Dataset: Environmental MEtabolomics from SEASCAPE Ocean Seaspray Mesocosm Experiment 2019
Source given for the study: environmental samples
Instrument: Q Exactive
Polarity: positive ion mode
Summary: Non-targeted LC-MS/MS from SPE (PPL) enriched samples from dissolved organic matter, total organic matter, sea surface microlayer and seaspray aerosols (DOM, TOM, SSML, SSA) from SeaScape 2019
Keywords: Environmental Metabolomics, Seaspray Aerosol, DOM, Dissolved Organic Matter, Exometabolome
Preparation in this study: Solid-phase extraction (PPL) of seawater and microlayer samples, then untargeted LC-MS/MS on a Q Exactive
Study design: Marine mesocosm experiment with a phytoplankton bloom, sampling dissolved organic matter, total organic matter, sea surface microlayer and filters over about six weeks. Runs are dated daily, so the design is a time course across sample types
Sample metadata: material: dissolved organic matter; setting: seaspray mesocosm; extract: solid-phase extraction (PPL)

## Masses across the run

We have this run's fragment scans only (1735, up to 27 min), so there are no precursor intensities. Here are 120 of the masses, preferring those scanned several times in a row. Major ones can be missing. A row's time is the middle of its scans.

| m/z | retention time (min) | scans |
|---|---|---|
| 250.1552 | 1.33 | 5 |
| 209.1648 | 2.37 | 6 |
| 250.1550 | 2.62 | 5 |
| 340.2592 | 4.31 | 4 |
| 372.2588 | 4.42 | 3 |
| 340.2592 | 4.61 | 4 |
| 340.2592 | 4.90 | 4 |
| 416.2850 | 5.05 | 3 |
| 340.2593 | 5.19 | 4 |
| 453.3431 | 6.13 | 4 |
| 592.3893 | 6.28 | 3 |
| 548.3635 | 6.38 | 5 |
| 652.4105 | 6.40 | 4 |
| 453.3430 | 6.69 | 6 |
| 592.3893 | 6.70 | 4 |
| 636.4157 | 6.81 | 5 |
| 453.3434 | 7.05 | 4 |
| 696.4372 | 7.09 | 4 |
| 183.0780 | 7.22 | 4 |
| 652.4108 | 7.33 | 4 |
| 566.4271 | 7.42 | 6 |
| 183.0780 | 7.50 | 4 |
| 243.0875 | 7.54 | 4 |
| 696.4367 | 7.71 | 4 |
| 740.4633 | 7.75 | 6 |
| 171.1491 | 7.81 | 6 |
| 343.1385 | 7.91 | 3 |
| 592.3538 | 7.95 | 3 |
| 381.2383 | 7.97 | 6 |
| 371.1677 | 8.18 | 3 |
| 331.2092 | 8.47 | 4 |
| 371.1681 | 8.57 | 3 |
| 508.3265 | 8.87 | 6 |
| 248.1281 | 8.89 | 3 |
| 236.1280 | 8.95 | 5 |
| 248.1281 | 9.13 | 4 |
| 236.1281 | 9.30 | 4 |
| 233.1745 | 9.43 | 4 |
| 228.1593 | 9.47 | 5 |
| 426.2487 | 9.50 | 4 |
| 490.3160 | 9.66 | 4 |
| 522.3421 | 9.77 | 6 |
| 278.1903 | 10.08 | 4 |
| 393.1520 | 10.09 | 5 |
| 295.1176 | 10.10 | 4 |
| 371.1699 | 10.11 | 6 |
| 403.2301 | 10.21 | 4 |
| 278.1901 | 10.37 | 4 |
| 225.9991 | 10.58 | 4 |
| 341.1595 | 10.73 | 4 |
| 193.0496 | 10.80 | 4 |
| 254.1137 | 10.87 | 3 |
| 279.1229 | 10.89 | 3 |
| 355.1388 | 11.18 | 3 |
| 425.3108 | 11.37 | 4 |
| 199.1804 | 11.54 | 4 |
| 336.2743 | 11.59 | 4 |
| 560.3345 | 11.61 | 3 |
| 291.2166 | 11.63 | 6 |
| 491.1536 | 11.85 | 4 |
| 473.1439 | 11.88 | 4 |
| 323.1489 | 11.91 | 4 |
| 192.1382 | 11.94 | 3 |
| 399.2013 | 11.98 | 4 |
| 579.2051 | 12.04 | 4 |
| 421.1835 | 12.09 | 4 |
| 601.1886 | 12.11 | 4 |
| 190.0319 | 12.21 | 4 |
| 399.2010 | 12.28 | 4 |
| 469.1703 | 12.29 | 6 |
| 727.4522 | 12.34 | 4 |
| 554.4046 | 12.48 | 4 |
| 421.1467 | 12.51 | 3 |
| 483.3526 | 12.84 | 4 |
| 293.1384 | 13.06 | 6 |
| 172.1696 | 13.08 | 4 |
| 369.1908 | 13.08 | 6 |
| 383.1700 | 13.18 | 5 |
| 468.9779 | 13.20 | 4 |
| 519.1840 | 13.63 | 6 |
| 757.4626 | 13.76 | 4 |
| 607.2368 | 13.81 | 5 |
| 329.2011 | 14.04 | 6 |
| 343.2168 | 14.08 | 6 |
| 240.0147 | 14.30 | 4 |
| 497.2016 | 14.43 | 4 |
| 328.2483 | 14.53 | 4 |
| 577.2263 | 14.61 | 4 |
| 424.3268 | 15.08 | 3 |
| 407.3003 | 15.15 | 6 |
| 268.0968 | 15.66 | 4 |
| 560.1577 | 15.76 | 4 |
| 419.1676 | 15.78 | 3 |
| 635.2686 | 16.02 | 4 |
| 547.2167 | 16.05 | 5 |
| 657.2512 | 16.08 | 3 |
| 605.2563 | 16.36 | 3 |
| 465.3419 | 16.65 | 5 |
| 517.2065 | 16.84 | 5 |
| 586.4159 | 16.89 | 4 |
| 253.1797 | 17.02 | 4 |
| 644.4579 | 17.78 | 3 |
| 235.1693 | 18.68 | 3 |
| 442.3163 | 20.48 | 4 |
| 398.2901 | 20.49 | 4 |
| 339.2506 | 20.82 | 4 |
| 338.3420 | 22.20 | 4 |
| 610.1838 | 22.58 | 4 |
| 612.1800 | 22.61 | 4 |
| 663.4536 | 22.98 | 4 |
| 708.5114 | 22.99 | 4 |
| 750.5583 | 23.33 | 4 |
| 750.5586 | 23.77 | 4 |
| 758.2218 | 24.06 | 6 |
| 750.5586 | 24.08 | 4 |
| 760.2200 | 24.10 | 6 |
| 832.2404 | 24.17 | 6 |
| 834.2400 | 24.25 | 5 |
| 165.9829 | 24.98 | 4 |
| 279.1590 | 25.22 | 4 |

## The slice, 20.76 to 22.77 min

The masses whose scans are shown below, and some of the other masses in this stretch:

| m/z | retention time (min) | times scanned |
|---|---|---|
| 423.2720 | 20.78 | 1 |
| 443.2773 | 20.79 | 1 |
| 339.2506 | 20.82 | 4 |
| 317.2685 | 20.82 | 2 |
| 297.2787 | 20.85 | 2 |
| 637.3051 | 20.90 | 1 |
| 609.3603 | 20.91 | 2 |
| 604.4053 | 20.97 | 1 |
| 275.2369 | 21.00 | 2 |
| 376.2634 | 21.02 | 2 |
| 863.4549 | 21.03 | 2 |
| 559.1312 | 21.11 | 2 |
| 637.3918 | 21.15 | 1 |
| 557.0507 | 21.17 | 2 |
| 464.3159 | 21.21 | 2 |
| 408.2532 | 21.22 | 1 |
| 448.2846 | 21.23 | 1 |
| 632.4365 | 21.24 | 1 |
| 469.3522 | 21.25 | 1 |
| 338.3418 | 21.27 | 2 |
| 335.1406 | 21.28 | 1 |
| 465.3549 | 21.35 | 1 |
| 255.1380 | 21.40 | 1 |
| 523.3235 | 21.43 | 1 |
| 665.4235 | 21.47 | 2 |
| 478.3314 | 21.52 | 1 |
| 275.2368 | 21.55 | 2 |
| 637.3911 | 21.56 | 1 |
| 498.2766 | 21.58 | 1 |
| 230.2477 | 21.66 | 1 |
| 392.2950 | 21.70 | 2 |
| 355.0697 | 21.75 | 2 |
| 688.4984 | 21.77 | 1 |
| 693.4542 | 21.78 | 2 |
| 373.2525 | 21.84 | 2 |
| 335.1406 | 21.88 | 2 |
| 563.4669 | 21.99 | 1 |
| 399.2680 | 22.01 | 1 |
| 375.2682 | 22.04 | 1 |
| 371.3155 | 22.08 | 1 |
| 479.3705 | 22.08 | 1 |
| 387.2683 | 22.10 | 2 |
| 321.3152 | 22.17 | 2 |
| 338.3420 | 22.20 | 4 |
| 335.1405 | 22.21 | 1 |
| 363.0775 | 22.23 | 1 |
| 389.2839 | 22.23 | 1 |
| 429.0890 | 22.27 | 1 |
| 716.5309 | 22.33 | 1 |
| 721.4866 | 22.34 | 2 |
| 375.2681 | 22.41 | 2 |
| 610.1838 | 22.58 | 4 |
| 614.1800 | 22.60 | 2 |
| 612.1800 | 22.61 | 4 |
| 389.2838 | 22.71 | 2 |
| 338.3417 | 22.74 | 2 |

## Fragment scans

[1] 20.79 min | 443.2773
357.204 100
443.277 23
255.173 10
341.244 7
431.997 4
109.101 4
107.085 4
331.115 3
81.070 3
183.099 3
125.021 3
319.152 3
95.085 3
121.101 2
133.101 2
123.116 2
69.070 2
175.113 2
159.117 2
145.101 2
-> Likely formula C25H40O5 ([M+Na]+, ion C25H40NaO5+).
Peaks:
  443.277 = C25H40NaO5+ precursor
  357.204 = C20H30NaO4+ loss of C5H10O
  341.244 = C21H34NaO2+ loss of C4H6O3
  255.173 = C16H24NaO+ loss of C9H16O4

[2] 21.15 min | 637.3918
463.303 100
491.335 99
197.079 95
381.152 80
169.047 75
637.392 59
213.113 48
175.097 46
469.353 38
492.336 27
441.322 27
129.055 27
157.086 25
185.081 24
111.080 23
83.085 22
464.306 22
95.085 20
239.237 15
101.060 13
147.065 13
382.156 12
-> Best ion formula, uncertain: C33H58NaO10+.
Peaks:
  637.392 = C33H58NaO10+ precursor
  491.335 = C27H48NaO6+ loss of C6H10O4
  469.353 = C27H49O6+ loss of C6H9NaO4
  463.303 = C25H44NaO6+ loss of C8H14O4
  441.322 = C25H45O6+ loss of C8H13NaO4
  381.152 = C17H26NaO8+
  239.237 = C16H31O+
  213.113 = C11H17O4+
  197.079 = C8H14NaO4+
  185.081 = C9H13O4+
  175.097 = C8H15O4+
  169.047 = C6H10NaO4+
  157.086 = C8H13O3+
  147.065 = C6H11O4+
  129.055 = C6H9O3+
  111.080 = C7H11O+
  101.060 = C5H9O2+
  95.085 = C7H11+
  83.085 = C6H11+

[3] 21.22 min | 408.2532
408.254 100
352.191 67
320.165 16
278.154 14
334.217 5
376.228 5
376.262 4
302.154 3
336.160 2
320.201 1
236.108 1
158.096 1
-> Likely formula C26H33NO3 ([M+H]+, ion C26H34NO3+).
Peaks:
  408.254 = C26H34NO3+ precursor
  376.228 = C25H30NO2+ loss of CH4O
  352.191 = C22H26NO3+ loss of C4H8
  334.217 = C23H28NO+ loss of C3H6O2
  320.165 = C21H22NO2+ loss of C5H12O
  278.154 = C19H20NO+ loss of C7H14O2

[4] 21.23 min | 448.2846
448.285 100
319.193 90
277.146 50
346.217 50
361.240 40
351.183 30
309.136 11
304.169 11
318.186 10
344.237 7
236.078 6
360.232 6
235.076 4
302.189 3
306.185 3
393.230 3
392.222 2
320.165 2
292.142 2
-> Best ion formula, uncertain: C29H38NO3+.
Peaks:
  448.285 = C29H38NO3+ precursor
  361.240 = C25H31NO+•
  360.232 = C25H30NO+ loss of C4H8O2
  351.183 = C22H25NO3+•
  346.217 = C24H28NO+ loss of C5H10O2
  344.237 = C25H30N+ loss of C4H8O3
  319.193 = C22H25NO+•
  318.186 = C22H24NO+ loss of C7H14O2
  309.136 = C19H19NO3+•
  304.169 = C21H22NO+ loss of C8H16O2
  277.146 = C19H19NO+•
  235.076 = C16H11O2+

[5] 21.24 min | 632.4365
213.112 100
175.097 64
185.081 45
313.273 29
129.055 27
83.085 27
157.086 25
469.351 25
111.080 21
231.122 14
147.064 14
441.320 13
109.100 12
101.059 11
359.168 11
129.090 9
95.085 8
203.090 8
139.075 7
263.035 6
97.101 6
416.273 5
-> Best ion formula, uncertain: C33H62NO10+.
Peaks:
  469.351 = C27H49O6+ loss of C6H13NO4
  441.320 = C25H45O6+ loss of C8H17NO4
  313.273 = C19H37O3+
  213.112 = C11H17O4+
  185.081 = C9H13O4+
  175.097 = C8H15O4+
  157.086 = C8H13O3+
  139.075 = C8H11O2+
  129.090 = C7H13O2+
  129.055 = C6H9O3+
  111.080 = C7H11O+
  109.100 = C8H13+
  101.059 = C5H9O2+
  97.101 = C7H13+
  95.085 = C7H11+
  83.085 = C6H11+

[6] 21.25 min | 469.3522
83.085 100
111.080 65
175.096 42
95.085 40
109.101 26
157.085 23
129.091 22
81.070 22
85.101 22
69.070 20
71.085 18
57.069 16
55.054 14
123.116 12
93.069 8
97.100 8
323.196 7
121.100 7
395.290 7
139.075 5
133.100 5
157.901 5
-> Best ion formula, uncertain: C27H49O6+.
Peaks:
  175.096 = C8H15O4+
  157.085 = C8H13O3+
  139.075 = C8H11O2+
  133.100 = C10H13+
  129.091 = C7H13O2+
  121.100 = C9H13+
  111.080 = C7H11O+
  109.101 = C8H13+
  95.085 = C7H11+
  85.101 = C6H13+
  83.085 = C6H11+
  81.070 = C6H9+
  71.085 = C5H11+
  69.070 = C5H9+
  57.069 = C4H9+
  55.054 = C4H7+

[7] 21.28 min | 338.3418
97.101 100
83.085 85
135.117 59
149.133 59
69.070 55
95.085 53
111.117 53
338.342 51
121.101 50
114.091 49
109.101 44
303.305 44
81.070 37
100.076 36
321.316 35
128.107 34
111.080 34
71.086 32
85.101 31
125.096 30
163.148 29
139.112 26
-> Likely formula C22H43NO ([M+H]+, ion C22H44NO+). Class: Fatty Acyls.
Peaks:
  338.342 = C22H44NO+ precursor
  321.316 = C22H41O+ loss of NH3
  303.305 = C22H39+ loss of H2O + NH3
  163.148 = C12H19+
  149.133 = C11H17+
  139.112 = C9H15O+ loss of C13H29N
  135.117 = C10H15+
  128.107 = C7H14NO+
  125.096 = C8H13O+
  121.101 = C9H13+
  114.091 = C6H12NO+
  111.117 = C8H15+
  111.080 = C7H11O+
  109.101 = C8H13+
  100.076 = C5H10NO+
  97.101 = C7H13+
  95.085 = C7H11+
  85.101 = C6H13+
  83.085 = C6H11+
  81.070 = C6H9+
  71.086 = C5H11+
  69.070 = C5H9+

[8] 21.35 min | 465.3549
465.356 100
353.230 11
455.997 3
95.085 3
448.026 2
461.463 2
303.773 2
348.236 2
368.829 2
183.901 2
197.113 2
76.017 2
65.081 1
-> Composition C26H50NaO5+; not identified further. A better scan would help confirm this.

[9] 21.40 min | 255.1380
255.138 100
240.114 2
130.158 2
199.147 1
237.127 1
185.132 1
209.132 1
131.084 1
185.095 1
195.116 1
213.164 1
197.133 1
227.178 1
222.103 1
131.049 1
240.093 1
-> Composition C17H19O2+; not identified further.
Peaks:
  255.138 = C17H19O2+ precursor
  240.114 = C16H16O2+•
  237.127 = C17H17O+ loss of H2O
  209.132 = C16H17+ loss of CH2O2
  199.147 = C15H19+ loss of C2O2
  197.133 = C15H17+ loss of C2H2O2
  195.116 = C15H15+ loss of C2H4O2
  185.132 = C14H17+ loss of C3H2O2
  131.049 = C9H7O+ loss of C8H12O

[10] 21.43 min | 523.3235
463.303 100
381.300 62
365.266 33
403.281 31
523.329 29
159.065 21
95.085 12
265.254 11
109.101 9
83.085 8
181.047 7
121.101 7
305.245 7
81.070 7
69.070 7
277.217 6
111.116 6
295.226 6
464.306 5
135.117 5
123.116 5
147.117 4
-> Likely formula C27H48O8 ([M+Na]+, ion C27H48NaO8+).
Peaks:
  523.329 = C27H48NaO8+ precursor
  463.303 = C25H44NaO6+ loss of C2H4O2
  403.281 = C23H40NaO4+ loss of C4H8O4
  381.300 = C23H41O4+ loss of C4H7NaO4
  365.266 = C20H38NaO4+ loss of C7H10O4
  305.245 = C18H34NaO2+
  295.226 = C18H31O3+
  277.217 = C18H29O2+
  181.047 = C7H10NaO4+
  159.065 = C7H11O4+
  147.117 = C11H15+
  135.117 = C10H15+
  123.116 = C9H15+
  121.101 = C9H13+
  111.116 = C8H15+
  109.101 = C8H13+
  95.085 = C7H11+
  83.085 = C6H11+
  81.070 = C6H9+
  69.070 = C5H9+

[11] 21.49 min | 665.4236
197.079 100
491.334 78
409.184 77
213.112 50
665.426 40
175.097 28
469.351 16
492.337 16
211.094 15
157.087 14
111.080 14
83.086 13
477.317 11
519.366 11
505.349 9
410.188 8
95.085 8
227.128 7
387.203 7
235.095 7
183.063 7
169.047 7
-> Best ion formula, uncertain: C35H62NaO10+.
Peaks:
  665.426 = C35H62NaO10+ precursor
  519.366 = C29H52NaO6+ loss of C6H10O4
  505.349 = C28H50NaO6+ loss of C7H12O4
  491.334 = C27H48NaO6+ loss of C8H14O4
  409.184 = C19H30NaO8+
  235.095 = C11H16NaO4+
  227.128 = C12H19O4+
  213.112 = C11H17O4+
  211.094 = C9H16NaO4+
  197.079 = C8H14NaO4+
  183.063 = C7H12NaO4+
  175.097 = C8H15O4+
  169.047 = C6H10NaO4+
  157.087 = C8H13O3+
  111.080 = C7H11O+
  95.085 = C7H11+
  83.086 = C6H11+

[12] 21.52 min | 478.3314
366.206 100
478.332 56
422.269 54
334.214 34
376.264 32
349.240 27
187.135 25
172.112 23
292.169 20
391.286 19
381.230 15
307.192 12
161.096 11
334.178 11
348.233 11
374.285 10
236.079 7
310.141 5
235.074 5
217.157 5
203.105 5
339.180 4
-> Best ion formula, uncertain: C31H44NO3+. A better scan would help confirm this.
Peaks:
  478.332 = C31H44NO3+ precursor
  422.269 = C27H36NO3+ loss of C4H8
  391.286 = C27H37NO+•
  381.230 = C24H31NO3+•
  376.264 = C26H34NO+ loss of C5H10O2
  374.285 = C27H36N+ loss of C4H8O3
  366.206 = C23H28NO3+ loss of C8H16
  349.240 = C24H31NO+•
  348.233 = C24H30NO+ loss of C7H14O2
  307.192 = C21H25NO+•
  292.169 = C20H22NO+ loss of C11H22O2
  187.135 = C13H17N+•
  172.112 = C12H14N+
  161.096 = C11H13O+

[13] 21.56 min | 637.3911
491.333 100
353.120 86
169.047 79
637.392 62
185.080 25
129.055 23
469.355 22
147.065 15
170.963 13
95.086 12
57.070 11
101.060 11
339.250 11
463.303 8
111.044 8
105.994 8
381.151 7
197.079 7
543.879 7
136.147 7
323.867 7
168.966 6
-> Best ion formula, uncertain: C33H58NaO10+.
Peaks:
  637.392 = C33H58NaO10+ precursor
  491.333 = C27H48NaO6+ loss of C6H10O4
  463.303 = C25H44NaO6+ loss of C8H14O4
  381.151 = C17H26NaO8+
  353.120 = C15H22NaO8+
  339.250 = C18H36NaO4+
  197.079 = C8H14NaO4+
  185.080 = C9H13O4+
  169.047 = C6H10NaO4+
  147.065 = C6H11O4+
  129.055 = C6H9O3+
  111.044 = C6H7O2+
  101.060 = C5H9O2+
  95.086 = C7H11+
  57.070 = C4H9+

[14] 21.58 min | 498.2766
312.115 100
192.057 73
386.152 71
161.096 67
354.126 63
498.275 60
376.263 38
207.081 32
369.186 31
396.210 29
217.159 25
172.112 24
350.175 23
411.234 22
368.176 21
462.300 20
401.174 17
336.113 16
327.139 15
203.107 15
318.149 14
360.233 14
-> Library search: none. No confident formula. Neutral losses: HCl to 462.300. By mass alone: 172.112 C12H14N+.

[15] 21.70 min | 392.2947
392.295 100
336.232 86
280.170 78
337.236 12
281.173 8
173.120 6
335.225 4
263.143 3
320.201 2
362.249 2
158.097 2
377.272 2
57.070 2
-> Likely formula C27H37NO ([M+H]+, ion C27H38NO+).
Peaks:
  392.295 = C27H38NO+ precursor
  336.232 = C23H30NO+ loss of C4H8
  280.170 = C19H22NO+ loss of C8H16

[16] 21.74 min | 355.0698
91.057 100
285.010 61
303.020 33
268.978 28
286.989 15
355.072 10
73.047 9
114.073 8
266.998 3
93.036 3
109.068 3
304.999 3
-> Reads as siloxane background ion.

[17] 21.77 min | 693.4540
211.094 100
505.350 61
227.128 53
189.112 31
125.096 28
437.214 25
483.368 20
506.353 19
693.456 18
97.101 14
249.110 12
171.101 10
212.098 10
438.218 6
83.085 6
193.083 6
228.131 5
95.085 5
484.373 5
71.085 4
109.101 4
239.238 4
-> Best ion formula, uncertain: C37H66NaO10+.
Peaks:
  693.456 = C37H66NaO10+ precursor
  505.350 = C28H50NaO6+ loss of C9H16O4
  483.368 = C28H51O6+
  437.214 = C21H34NaO8+
  249.110 = C12H18NaO4+
  227.128 = C12H19O4+
  211.094 = C9H16NaO4+
  193.083 = C9H14NaO3+
  189.112 = C9H17O4+
  171.101 = C9H15O3+
  125.096 = C8H13O+
  109.101 = C8H13+
  97.101 = C7H13+
  95.085 = C7H11+
  83.085 = C6H11+
  71.085 = C5H11+

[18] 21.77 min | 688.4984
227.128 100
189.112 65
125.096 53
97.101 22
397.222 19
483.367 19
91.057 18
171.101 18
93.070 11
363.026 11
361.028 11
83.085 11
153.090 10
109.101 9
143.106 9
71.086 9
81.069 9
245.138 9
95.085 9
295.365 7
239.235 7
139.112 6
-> Best ion formula, uncertain: C37H70NO10+.
Peaks:
  483.367 = C28H51O6+
  245.138 = C12H21O5+
  227.128 = C12H19O4+
  189.112 = C9H17O4+
  171.101 = C9H15O3+
  153.090 = C9H13O2+
  143.106 = C8H15O2+
  139.112 = C9H15O+
  125.096 = C8H13O+
  109.101 = C8H13+
  97.101 = C7H13+
  95.085 = C7H11+
  93.070 = C7H9+
  83.085 = C6H11+
  81.069 = C6H9+
  71.086 = C5H11+

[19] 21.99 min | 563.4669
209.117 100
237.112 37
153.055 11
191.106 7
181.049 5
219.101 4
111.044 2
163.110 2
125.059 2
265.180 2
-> Composition C35H63O5+; not identified further.
Peaks:
  237.112 = C13H17O4+
  209.117 = C12H17O3+
  191.106 = C12H15O2+
  181.049 = C9H9O4+
  153.055 = C8H9O3+

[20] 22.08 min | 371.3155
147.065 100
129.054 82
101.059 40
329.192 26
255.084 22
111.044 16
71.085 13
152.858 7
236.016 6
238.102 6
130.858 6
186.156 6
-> C22H42O4, [M+H]+: Di(2-ethylhexyl) adipate or an isomer (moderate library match). CCCCC(CC)COC(=O)CCCCC(=O)OCC(CC)CCCC.
Peaks:
  147.065 = C6H11O4+
  129.054 = C6H9O3+
  111.044 = C6H7O2+
  101.059 = C5H9O2+
  71.085 = C5H11+

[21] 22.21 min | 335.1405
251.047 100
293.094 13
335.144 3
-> Likely formula C18H23O4P ([M+H]+, ion C18H24O4P+).
Candidates for C18H23O4P [M+H]+, with the chance of each:
  bis(2-propan-2-ylphenyl) hydrogen phosphate, CC(C)c1ccccc1OP(=O)(O)Oc1ccccc1C(C)C 6%
  bis(4-propan-2-ylphenyl) hydrogen phosphate, CC(C)c1ccc(OP(=O)(O)Oc2ccc(C(C)C)cc2)cc1 6%
  bis(3-propan-2-ylphenyl) hydrogen phosphate, CC(C)c1cccc(OP(=O)(O)Oc2cccc(C(C)C)c2)c1 6%
  other 82%
Peaks:
  335.144 = C18H24O4P+ precursor
  293.094 = C15H18O4P+ loss of C3H6
  251.047 = C12H12O4P+ loss of C6H12

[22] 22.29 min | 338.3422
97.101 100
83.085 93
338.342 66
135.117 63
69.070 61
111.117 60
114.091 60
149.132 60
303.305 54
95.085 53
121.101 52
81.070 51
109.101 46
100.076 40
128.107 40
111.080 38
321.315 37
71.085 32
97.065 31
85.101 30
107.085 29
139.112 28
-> Lipid FA 22:1 amide (C22H43NO, [M+H]+), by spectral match.
Peaks:
  338.342 = C22H44NO+ precursor
  321.315 = C22H41O+ loss of NH3
  303.305 = C22H39+ loss of H2O + NH3
  149.132 = C11H17+
  139.112 = C9H15O+ loss of C13H29N
  135.117 = C10H15+
  128.107 = C7H14NO+
  121.101 = C9H13+
  114.091 = C6H12NO+
  111.117 = C8H15+
  111.080 = C7H11O+
  109.101 = C8H13+
  107.085 = C8H11+
  100.076 = C5H10NO+
  97.101 = C7H13+
  97.065 = C6H9O+
  95.085 = C7H11+
  85.101 = C6H13+
  83.085 = C6H11+
  81.070 = C6H9+
  71.085 = C5H11+
  69.070 = C5H9+

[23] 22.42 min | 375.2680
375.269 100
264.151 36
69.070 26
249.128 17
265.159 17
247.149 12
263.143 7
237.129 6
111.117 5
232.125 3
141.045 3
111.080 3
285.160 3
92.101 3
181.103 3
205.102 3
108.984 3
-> Best ion formula, uncertain: C27H35O+.
Peaks:
  375.269 = C27H35O+ precursor
  265.159 = C19H21O+ loss of C8H14
  264.151 = C19H20O+•
  263.143 = C19H19O+ loss of C8H16
  249.128 = C18H17O+ loss of C9H18
  205.102 = C16H13+ loss of C11H22O
  111.117 = C8H15+
  111.080 = C7H11O+
  69.070 = C5H9+

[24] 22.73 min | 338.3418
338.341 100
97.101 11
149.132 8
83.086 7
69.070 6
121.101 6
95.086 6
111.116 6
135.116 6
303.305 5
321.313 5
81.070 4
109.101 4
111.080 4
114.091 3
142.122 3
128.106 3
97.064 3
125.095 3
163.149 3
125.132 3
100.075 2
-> [M+H]+ of FA 22:1 amide, C22H43NO; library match, given at the level the spectrum supports. The chain is known only by its carbons and double bonds.
Peaks:
  338.341 = C22H44NO+ precursor
  303.305 = C22H39+ loss of H2O + NH3
  163.149 = C12H19+
  149.132 = C11H17+
  142.122 = C8H16NO+ loss of C14H28
  135.116 = C10H15+
  128.106 = C7H14NO+
  125.132 = C9H17+
  125.095 = C8H13O+
  121.101 = C9H13+
  114.091 = C6H12NO+
  111.116 = C8H15+
  111.080 = C7H11O+
  109.101 = C8H13+
  100.075 = C5H10NO+
  97.101 = C7H13+
  97.064 = C6H9O+
  95.086 = C7H11+
  83.086 = C6H11+
  81.070 = C6H9+
  69.070 = C5H9+

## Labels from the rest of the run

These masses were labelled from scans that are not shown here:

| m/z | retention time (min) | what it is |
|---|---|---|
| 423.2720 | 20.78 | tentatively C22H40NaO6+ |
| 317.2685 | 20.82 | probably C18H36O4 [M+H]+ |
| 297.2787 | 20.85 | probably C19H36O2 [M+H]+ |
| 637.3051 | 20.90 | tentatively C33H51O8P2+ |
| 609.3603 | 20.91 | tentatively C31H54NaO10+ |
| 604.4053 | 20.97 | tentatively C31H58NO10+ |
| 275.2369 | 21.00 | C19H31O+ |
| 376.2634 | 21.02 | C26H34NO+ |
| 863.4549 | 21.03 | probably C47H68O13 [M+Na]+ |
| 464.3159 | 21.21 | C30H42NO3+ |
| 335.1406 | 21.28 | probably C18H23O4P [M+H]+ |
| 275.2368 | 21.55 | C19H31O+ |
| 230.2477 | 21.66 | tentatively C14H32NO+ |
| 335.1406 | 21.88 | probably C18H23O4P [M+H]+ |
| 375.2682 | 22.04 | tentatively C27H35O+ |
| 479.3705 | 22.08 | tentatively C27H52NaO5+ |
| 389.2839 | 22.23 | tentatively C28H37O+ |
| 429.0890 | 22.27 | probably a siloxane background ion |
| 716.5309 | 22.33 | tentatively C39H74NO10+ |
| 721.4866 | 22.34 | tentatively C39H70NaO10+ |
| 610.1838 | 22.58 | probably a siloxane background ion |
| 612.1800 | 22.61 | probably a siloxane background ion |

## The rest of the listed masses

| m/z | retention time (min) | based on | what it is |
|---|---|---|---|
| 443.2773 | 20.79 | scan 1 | probably C25H40O5 [M+Na]+ |
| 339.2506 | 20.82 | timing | probably [M+Na]+ of the molecule that gives 317.2685 (C18H36O4) |
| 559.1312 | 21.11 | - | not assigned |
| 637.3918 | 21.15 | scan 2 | tentatively C33H58NaO10+ |
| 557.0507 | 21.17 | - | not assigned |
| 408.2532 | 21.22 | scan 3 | probably C26H33NO3 [M+H]+ |
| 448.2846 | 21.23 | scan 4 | tentatively C29H38NO3+ |
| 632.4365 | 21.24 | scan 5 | tentatively C33H62NO10+ |
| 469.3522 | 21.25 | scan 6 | tentatively C27H49O6+ |
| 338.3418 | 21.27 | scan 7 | probably C22H43NO [M+H]+ |
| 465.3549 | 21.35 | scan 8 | probably C26H50NaO5+ |
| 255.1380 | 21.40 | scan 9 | C17H19O2+ |
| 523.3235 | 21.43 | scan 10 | probably C27H48O8 [M+Na]+ |
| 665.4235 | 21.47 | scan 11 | tentatively C35H62NaO10+ |
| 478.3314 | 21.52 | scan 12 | tentatively C31H44NO3+ |
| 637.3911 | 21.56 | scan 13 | tentatively C33H58NaO10+ |
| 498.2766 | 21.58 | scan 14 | not assigned |
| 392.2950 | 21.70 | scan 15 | probably C27H37NO [M+H]+ |
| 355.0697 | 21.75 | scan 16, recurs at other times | probably a siloxane background ion (perhaps background, or a peak's tail) |
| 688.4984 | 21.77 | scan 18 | tentatively C37H70NO10+ |
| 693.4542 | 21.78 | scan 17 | tentatively C37H66NaO10+ |
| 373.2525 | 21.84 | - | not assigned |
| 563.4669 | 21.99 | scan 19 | C35H63O5+ |
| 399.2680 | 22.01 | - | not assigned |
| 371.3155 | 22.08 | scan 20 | tentatively Di(2-ethylhexyl) adipate or an isomer, C22H42O4 [M+H]+, usually a lab contaminant |
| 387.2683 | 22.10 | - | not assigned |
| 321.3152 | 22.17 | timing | probably [M+H-NH3]+ of the molecule that gives 338.3420 (putatively FA 22:1 amide), usually a lab contaminant |
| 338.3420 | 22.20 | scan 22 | putatively FA 22:1 amide, C22H43NO [M+H]+, usually a lab contaminant |
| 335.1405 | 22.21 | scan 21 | probably C18H23O4P [M+H]+ |
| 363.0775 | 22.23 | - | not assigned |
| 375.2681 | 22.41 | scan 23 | tentatively C27H35O+ |
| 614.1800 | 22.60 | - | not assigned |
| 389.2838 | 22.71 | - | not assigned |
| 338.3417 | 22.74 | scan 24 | putatively FA 22:1 amide, C22H43NO [M+H]+, usually a lab contaminant |

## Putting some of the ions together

- At 20.82 min, 2 masses probably come from one molecule, C18H36O4: 317.2685 [M+H]+ and 339.2506 [M+Na]+.
- At 22.20 min, 2 masses probably come from one molecule, putatively FA 22:1 amide (C22H43NO), usually a lab contaminant: 338.3420 [M+H]+ and 321.3152 [M+H-NH3]+.